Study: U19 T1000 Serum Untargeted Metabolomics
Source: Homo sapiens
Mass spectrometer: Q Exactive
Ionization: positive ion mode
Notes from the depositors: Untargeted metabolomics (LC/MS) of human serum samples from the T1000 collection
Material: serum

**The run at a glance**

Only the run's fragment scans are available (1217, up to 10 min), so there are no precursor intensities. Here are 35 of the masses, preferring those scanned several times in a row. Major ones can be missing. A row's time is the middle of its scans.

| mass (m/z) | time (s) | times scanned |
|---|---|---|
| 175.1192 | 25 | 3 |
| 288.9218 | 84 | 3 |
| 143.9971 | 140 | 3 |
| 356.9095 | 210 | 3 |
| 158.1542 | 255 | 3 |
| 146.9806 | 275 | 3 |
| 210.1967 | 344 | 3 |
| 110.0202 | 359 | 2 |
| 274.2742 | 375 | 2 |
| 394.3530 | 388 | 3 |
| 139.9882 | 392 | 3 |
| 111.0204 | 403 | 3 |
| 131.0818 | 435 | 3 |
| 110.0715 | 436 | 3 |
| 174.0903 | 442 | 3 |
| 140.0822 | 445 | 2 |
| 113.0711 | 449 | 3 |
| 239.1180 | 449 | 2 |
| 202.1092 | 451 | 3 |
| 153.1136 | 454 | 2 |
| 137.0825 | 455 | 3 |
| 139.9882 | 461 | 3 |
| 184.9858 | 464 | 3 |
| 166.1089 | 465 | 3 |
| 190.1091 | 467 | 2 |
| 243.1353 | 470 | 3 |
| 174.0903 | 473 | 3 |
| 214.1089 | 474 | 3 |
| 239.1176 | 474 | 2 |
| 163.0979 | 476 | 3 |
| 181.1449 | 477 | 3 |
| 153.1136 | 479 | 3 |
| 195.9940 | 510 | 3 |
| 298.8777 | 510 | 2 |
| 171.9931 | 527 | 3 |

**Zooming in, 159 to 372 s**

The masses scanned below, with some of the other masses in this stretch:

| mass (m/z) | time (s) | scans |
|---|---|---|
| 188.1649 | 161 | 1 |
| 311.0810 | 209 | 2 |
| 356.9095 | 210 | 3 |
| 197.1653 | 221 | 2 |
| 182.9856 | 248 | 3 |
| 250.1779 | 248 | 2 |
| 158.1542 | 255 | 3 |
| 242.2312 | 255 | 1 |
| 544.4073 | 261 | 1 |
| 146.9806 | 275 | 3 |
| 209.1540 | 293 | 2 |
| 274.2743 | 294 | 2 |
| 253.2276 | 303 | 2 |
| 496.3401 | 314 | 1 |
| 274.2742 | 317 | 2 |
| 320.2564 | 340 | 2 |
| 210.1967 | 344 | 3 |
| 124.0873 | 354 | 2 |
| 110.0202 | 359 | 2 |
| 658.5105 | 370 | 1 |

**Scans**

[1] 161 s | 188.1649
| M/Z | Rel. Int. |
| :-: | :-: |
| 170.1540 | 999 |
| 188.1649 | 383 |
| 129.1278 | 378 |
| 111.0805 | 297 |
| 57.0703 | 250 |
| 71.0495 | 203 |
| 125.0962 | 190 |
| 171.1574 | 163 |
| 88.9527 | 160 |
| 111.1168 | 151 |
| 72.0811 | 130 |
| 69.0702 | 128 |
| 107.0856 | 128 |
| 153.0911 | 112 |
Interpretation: Fragment formulas: 170.1540 C10H20NO+, 129.1278 C8H17O+, 125.0962 C8H13O+, 111.0805 C7H11O+, 71.0495 C4H7O+, 57.0703 C4H9+. The ion is C10H22NO2+. (p = 1.00)

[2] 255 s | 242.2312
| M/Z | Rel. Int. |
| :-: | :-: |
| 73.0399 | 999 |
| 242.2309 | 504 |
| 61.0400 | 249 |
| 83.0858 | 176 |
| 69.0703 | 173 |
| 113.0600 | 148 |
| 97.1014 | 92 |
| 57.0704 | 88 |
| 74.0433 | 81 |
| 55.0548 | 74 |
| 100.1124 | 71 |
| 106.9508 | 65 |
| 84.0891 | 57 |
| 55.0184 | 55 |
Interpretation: Tentative composition C14H29N2O+. What was isolated is the M+1 isotope of that ion. (p = 0.60)

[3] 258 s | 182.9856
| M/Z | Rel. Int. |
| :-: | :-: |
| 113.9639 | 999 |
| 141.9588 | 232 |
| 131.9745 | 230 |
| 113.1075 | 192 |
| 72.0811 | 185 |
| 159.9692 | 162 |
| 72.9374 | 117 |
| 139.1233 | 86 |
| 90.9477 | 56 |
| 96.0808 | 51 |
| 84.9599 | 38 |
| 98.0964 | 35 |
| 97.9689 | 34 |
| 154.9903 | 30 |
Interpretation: Likely inorganic or metal-containing ion. (p = 0.80)

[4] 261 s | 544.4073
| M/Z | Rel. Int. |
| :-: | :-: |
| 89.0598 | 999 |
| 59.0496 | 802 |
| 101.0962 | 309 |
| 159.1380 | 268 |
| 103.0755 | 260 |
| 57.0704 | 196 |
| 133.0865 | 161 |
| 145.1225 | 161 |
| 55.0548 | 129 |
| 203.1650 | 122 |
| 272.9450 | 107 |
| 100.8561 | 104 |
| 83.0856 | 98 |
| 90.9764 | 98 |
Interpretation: Tentative composition C26H58NO10+. This spectrum alone may not be enough to confirm it. (p = 0.61).
Possible structures for C26H54O10 [M+NH4]+ (probability):
- CC(O)COC(C)COC(C)COC(C)COC(C)COC(C)COC(C)COC(C)COCCO (in silico) 0.07
- CC(CO)OCC(C)OCC(C)OCC(C)OCC(C)OCC(C)OCC(C)OCC(C)OCCO (in silico) 0.04
- none of these 0.89

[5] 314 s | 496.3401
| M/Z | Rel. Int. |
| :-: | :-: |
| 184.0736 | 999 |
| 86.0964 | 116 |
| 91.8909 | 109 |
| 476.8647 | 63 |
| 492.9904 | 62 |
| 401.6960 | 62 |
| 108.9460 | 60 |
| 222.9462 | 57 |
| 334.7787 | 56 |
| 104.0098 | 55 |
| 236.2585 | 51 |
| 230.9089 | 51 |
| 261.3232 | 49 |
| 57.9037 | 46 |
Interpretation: Fragments: 184.0736 C5H15NO4P+, 86.0964 C5H12N+. The ion is C24H51NO7P+. (p = 0.99) Class: Glycerophospholipids.

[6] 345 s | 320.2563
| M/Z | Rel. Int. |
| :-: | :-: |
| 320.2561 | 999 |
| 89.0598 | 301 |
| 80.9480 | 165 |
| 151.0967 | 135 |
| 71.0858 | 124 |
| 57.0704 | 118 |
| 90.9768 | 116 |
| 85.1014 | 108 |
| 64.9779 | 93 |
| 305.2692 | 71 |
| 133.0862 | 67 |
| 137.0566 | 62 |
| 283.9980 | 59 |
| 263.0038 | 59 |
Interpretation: The ion is C18H35NNaO2+. This ion alone may not settle the call. (p = 0.98)

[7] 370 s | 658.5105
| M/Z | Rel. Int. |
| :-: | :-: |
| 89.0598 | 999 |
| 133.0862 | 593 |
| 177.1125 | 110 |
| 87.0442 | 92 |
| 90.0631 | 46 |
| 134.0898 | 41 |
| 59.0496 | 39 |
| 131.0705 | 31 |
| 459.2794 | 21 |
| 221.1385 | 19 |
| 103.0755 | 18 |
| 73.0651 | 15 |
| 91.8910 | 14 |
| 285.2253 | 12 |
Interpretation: Assigned ions: 177.1125 C8H17O4+, 133.0862 C6H13O3+, 89.0598 C4H9O2+, 87.0442 C4H7O2+. Likely formula C33H68O11 ([M+NH4]+, ion C33H72NO11+). (p = 0.77). Class: Organooxygen compounds.
Possible structures for C33H68O11 [M+NH4]+ (probability):
- C13-Alcohol-10-ethoxylate, CCCCCCCCCCCCCOCCOCCOCCOCCOCCOCCOCCOCCOCCOCCO 0.23
- CCCCCCCCCCCC(C)OCCOCCOCCOCCOCCOCCOCCOCCOCCOCCO 0.20
- CC(C)CCCCCCCCCCOCCOCCOCCOCCOCCOCCOCCOCCOCCOCCO 0.05
- none of these 0.52

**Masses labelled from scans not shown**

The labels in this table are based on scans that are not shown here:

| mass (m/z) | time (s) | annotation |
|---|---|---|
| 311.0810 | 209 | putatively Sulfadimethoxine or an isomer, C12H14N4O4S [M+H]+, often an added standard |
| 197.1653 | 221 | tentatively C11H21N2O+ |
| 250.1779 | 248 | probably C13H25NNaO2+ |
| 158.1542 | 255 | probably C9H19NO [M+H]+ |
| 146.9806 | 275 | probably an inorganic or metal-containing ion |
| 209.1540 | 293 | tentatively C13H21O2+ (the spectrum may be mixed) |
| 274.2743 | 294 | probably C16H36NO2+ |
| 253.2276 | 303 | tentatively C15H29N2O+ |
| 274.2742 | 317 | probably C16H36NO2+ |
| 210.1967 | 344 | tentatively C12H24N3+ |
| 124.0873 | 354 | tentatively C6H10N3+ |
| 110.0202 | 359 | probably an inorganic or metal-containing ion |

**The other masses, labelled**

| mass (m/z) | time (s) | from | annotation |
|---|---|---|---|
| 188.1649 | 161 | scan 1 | C10H22NO2+ |
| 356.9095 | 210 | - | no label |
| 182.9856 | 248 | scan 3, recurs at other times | probably an inorganic or metal-containing ion (perhaps background, or a peak's tail) |
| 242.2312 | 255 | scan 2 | perhaps an isotope peak of C14H29N2O+ |
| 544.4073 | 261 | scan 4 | tentatively C26H58NO10+ |
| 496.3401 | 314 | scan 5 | C24H51NO7P+ |
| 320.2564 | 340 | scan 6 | probably C18H35NNaO2+ |
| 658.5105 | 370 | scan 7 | probably C33H68O11 [M+NH4]+ |